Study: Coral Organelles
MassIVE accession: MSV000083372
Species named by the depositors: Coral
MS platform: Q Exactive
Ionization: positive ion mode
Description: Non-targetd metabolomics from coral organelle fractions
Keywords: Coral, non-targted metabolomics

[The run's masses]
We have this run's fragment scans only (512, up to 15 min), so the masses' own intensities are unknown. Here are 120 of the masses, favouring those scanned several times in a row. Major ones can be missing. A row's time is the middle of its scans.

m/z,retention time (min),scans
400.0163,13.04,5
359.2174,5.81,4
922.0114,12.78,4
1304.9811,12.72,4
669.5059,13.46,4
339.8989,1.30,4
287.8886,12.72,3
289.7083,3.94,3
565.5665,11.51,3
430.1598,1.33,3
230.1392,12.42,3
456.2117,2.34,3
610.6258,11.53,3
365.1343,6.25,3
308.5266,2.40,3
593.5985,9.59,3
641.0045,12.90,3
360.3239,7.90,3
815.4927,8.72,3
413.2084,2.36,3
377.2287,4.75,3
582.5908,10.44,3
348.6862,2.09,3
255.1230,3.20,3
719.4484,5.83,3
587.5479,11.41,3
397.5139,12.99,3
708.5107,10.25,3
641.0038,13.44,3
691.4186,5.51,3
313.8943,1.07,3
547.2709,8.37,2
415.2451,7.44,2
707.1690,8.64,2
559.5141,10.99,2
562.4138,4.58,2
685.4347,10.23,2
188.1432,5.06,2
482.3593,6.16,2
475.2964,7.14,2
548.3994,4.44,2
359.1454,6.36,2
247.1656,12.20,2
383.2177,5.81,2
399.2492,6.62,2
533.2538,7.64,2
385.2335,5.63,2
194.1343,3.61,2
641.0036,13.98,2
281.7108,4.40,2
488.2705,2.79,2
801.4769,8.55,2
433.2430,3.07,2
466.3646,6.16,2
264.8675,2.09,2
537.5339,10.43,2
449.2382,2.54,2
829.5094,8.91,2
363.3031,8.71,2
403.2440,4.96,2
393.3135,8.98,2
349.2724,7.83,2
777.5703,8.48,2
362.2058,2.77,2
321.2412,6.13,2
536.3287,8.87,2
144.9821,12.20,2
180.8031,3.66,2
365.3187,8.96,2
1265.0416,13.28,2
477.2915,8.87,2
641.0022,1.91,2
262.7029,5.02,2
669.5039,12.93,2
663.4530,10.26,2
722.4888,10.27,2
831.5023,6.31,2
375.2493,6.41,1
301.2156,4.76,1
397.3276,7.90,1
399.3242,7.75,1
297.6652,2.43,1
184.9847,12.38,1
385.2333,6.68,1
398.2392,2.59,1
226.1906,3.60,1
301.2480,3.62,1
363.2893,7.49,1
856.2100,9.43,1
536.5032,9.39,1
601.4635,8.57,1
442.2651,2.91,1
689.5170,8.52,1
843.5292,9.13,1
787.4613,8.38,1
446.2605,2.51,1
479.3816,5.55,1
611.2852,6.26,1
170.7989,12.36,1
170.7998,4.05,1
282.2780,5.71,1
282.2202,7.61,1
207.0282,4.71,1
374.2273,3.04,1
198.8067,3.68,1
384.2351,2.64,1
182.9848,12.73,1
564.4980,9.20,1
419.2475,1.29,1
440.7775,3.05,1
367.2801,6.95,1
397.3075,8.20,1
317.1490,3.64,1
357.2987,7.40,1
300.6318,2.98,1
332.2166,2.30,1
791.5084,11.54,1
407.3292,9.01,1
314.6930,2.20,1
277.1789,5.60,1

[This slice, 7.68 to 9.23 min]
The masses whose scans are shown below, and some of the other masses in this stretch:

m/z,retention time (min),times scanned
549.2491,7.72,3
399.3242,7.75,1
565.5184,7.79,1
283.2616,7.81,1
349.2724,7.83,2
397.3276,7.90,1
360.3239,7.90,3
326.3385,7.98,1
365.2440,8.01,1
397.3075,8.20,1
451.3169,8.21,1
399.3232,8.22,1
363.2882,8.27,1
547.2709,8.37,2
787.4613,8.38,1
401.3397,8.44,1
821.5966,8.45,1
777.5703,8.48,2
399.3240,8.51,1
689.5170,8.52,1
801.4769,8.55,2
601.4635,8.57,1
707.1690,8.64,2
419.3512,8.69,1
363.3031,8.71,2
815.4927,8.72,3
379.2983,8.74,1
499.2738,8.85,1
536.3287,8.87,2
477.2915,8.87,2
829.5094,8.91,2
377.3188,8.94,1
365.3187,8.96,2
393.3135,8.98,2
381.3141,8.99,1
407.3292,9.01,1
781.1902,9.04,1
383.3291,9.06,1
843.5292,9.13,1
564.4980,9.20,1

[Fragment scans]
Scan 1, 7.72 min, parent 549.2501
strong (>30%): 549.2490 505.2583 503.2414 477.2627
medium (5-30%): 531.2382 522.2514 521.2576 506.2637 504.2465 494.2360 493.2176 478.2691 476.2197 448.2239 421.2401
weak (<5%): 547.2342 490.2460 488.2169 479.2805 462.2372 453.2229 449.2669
Best ion formula, uncertain: C33H33N4O4+. This scan alone may not settle the call.

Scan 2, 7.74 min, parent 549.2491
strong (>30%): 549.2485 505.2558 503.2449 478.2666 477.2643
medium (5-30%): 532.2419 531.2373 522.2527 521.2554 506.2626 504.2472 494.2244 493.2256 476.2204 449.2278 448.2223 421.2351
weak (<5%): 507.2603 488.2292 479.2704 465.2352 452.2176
Ion C33H33N4O4+, likely [M+H]+ of C33H32N4O4; structure open. This scan alone may not settle the call. Confidence 0.75.
Assigned peaks:
- m/z 477.2643 C31H33N4O+
- m/z 503.2449 C32H31N4O2+
- m/z 521.2554 C32H33N4O3+
- m/z 549.2485 C33H33N4O4+ (precursor)
Candidates for C33H32N4O4 [M+H]+, with the chance of each:
- C=Cc1c(C)c2cc3nc4c5c6nc(cc7[nH]c(cc1[nH]2)c(C)c7CC)C(C)=C6C(=O)OC5(O)C(=O)CCC4C3C 7%
- C=CC1=C(C)c2cc3[nH]c(c4c5[nH]c(cc6nc(cc1n2)C(C)=C6CC)c(C)c5C(=O)OC4=O)C(CCC=O)C3C (in silico) 7%
- other 86%

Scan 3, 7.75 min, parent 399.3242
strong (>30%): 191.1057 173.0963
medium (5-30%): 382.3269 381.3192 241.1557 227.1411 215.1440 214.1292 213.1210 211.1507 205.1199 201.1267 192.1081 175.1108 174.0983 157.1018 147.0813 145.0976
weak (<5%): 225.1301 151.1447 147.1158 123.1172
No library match. No confident formula. Fragments with one fitting formula: 157.1018 C12H13+, 145.0976 C6H13N2O2+.

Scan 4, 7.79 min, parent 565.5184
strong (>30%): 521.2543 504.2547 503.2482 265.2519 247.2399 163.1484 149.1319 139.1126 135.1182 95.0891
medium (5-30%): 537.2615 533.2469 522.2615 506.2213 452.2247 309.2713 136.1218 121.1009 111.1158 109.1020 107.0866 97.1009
Best ion formula, uncertain: C36H69O4+.

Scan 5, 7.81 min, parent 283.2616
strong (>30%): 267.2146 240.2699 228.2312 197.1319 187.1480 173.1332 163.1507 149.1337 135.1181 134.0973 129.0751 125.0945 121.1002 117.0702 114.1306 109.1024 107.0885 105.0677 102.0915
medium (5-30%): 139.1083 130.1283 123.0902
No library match. No confident formula.

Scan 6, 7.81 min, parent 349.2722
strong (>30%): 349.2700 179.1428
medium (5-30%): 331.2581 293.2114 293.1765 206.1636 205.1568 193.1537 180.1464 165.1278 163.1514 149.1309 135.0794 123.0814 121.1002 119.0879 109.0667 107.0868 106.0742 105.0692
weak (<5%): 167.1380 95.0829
Ion C22H37O3+, likely [M+H]+ of C22H36O3; structure open. This scan alone may not settle the call. Confidence 0.81.
Assigned peaks:
- m/z 105.0692 C8H9+
- m/z 123.0814 C8H11O+
- m/z 165.1278 C11H17O+
- m/z 179.1428 C12H19O+
- m/z 293.2114 C18H29O3+
Candidates for C22H36O3 [M+H]+, with the chance of each:
- 12,15-Epoxy-13,14-dimethyleicosa-10,12,14-trienoic acid, CCCCCc1oc(C=CCCCCCCCCC(=O)O)c(C)c1C 41%
- 10-(4-octylfuran-3-yl)dec-8-enoic acid, CCCCCCCCc1cocc1CC=CCCCCCCC(=O)O 3%
- other 56%

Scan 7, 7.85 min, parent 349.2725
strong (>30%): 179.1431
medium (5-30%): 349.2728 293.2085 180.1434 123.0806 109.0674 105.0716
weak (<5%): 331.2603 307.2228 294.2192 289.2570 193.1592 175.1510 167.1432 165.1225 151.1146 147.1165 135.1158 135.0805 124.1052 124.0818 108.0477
Best ion formula, uncertain: C22H37O3+. This scan alone may not settle the call. Confidence 0.71.
Assigned peaks:
- m/z 123.0806 C8H11O+
- m/z 135.0805 C9H11O+
- m/z 147.1165 C11H15+
- m/z 179.1431 C12H19O+
- m/z 193.1592 C13H21O+
- m/z 349.2728 C22H37O3+ (precursor)

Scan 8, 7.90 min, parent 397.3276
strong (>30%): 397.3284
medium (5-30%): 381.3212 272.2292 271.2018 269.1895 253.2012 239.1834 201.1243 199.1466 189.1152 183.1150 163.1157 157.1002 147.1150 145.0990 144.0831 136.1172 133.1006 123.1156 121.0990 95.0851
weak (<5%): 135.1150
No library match. No confident formula. Fragments with one fitting formula: 95.0851 C7H11+.

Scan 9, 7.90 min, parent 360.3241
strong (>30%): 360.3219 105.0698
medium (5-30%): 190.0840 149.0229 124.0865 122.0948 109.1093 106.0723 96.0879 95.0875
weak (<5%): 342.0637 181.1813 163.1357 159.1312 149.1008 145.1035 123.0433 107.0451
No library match. No confident formula. Fragments with one fitting formula: 124.0865 C6H10N3+, 105.0698 C8H9+.

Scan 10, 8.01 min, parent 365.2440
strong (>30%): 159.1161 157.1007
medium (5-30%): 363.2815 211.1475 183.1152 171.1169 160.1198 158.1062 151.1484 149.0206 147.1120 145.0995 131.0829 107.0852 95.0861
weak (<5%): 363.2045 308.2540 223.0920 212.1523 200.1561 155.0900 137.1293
Best ion formula, uncertain: C20H33N2O4+. Confidence 0.80.
Assigned peaks:
- m/z 95.0861 C7H11+
- m/z 107.0852 C8H11+
- m/z 147.1120 C6H15N2O2+
- m/z 151.1484 C11H19+
- m/z 157.1007 C12H13+
- m/z 159.1161 C12H15+
- m/z 171.1169 C13H15+

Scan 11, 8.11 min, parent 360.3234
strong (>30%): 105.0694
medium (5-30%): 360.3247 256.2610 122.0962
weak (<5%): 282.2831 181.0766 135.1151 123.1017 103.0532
[M+Na]+ of C22H43NO; a weak lead is N-cyclohexylhexadecanamide, CCCCCCCCCCCCCCCC(=O)NC1CCCCC1 or something close to it. Another ion of the same compound would help confirm this. Confidence 0.57.
Assigned peaks:
- m/z 105.0694 C8H9+
- m/z 122.0962 C8H12N+
- m/z 360.3247 C22H43NNaO+ (precursor)

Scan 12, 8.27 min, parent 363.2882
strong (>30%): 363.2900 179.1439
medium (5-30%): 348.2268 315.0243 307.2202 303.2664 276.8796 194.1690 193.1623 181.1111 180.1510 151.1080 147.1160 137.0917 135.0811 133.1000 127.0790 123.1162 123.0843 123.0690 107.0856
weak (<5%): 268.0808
Best ion formula, uncertain: C23H39O3+. This scan alone may not settle the call. Confidence 0.71.
Assigned peaks:
- m/z 107.0856 C8H11+
- m/z 123.1162 C9H15+
- m/z 135.0811 C9H11O+
- m/z 147.1160 C11H15+
- m/z 179.1439 C12H19O+
- m/z 363.2900 C23H39O3+ (precursor)
Candidates for C23H38O3 [M+H]+, with the chance of each:
- methyl 11-(3,4-dimethyl-5-pentylfuran-2-yl)undec-10-enoate, CCCCCc1oc(C=CCCCCCCCCC(=O)OC)c(C)c1C 35%
- other 65%

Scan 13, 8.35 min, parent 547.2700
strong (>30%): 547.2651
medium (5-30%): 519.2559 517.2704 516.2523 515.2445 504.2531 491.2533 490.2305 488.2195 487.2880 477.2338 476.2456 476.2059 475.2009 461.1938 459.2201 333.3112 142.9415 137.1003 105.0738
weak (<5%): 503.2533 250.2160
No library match. No confident formula. Neutral losses: CH4O to 515.2445.

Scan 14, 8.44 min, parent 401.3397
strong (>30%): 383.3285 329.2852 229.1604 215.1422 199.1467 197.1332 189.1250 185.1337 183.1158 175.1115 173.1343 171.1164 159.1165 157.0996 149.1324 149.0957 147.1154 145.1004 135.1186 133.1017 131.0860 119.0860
Ion C27H45O2+, likely [M+H]+ of C27H44O2; structure open.

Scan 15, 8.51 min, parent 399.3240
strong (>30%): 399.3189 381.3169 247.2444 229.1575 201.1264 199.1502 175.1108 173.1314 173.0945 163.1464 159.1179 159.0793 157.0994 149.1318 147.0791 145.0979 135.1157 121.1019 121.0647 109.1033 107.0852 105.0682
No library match. No confident formula. Fragments with one fitting formula: 145.0979 C6H13N2O2+, 121.1019 C9H13+, 121.0647 C8H9O+, 107.0852 C8H11+.

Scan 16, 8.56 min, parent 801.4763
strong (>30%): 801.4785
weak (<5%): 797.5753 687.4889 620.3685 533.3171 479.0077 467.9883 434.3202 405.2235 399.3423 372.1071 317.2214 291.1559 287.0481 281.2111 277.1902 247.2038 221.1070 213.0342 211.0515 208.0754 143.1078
Best ion formula, uncertain: C43H70NaO12+. This scan alone may not settle the call.

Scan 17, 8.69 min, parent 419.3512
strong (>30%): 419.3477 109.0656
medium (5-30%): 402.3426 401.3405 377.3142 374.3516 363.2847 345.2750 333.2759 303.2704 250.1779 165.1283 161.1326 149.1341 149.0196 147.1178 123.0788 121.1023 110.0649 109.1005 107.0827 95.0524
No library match. No confident formula. Neutral losses: H2O to 401.3405. Fragments with one fitting formula: 161.1326 C12H17+.

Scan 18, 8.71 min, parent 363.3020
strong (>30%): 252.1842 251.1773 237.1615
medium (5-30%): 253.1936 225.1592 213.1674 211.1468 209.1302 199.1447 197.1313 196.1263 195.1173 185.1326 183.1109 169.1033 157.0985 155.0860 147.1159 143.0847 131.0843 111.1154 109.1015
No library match. No confident formula. Fragments with one fitting formula: 155.0860 C12H11+, 109.1015 C8H13+.

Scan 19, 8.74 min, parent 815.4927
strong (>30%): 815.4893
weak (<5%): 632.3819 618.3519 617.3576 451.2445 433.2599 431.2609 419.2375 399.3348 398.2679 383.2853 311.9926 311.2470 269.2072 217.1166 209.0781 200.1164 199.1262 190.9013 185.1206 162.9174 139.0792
Best ion formula, uncertain: C44H72NaO12+. This scan alone may not settle the call.

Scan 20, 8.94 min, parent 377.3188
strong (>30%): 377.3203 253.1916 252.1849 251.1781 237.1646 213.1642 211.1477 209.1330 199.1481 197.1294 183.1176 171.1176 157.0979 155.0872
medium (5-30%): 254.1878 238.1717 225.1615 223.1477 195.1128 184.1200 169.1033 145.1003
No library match. No confident formula. Fragments with one fitting formula: 171.1176 C13H15+, 157.0979 C7H13N2O2+.

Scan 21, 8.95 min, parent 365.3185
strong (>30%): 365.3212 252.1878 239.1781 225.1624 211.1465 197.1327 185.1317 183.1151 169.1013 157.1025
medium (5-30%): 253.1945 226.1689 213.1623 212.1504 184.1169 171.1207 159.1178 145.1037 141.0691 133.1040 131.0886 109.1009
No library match. No confident formula. Fragments with one fitting formula: 169.1013 C13H13+, 109.1009 C8H13+.

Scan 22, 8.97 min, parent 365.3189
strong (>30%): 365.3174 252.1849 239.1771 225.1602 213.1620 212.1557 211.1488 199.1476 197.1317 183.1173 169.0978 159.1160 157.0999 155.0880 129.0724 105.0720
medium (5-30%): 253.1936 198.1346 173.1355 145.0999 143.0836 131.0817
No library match. No confident formula. Fragments with one fitting formula: 131.0817 C5H11N2O2+.

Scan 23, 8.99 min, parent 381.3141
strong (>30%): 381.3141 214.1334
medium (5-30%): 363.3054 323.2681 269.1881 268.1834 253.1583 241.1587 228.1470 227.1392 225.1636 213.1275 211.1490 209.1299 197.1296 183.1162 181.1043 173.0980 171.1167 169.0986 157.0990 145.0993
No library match. No confident formula. Fragments with one fitting formula: 171.1167 C13H15+.

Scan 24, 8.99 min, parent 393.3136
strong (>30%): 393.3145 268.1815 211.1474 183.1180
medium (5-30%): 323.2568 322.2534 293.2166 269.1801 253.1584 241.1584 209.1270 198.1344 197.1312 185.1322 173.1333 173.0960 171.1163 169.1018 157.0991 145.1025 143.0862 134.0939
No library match. No confident formula. Fragments with one fitting formula: 173.1333 C13H17+, 171.1163 C13H15+, 169.1018 C13H13+, 143.0862 C11H11+.

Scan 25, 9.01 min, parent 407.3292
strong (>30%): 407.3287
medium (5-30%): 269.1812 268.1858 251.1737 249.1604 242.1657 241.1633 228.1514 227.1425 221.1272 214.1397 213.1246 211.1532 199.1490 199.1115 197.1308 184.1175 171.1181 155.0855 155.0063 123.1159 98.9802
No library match. No confident formula. Fragments with one fitting formula: 155.0855 C12H11+.

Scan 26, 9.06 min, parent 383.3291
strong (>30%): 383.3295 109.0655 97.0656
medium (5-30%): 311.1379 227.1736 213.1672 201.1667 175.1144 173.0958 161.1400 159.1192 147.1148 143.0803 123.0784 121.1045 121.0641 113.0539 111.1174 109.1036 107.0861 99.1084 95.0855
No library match. No confident formula. Fragments with one fitting formula: 161.1400 C6H17N4O+, 111.1174 C8H15+, 109.0655 C7H9O+, 107.0861 C8H11+, 95.0855 C7H11+.

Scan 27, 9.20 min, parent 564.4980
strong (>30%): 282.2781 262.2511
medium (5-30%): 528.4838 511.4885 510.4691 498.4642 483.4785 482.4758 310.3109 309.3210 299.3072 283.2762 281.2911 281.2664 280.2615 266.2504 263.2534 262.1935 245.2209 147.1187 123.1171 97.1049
Best ion formula, uncertain: C35H66NO4+. This scan alone may not settle the call.

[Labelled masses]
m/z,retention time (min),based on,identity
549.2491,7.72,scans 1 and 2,probably C33H32N4O4 [M+H]+
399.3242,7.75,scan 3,not assigned
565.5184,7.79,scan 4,tentatively C36H69O4+
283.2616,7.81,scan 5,not assigned
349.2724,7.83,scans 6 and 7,probably C22H36O3 [M+H]+
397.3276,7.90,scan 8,not assigned
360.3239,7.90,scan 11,"tentatively N-cyclohexylhexadecanamide or an isomer, C22H43NO [M+Na]+, usually a lab contaminant"
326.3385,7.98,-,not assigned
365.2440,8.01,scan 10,tentatively C20H33N2O4+
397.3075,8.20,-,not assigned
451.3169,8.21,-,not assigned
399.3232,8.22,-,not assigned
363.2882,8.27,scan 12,tentatively C23H39O3+
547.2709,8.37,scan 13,not assigned
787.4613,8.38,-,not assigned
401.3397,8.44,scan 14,probably C27H44O2 [M+H]+
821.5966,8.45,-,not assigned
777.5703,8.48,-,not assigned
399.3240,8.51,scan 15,not assigned
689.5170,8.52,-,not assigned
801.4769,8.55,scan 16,tentatively C43H70NaO12+
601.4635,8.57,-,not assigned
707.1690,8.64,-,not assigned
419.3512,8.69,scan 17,not assigned
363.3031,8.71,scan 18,not assigned
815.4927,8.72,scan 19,tentatively C44H72NaO12+
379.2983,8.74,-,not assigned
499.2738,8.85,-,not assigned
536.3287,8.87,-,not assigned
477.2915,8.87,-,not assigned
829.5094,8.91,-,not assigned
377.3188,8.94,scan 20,not assigned
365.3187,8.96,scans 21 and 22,not assigned
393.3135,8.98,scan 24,not assigned
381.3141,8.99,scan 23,not assigned
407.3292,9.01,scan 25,not assigned
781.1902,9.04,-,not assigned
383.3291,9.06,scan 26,not assigned
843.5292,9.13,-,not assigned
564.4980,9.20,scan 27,tentatively C35H66NO4+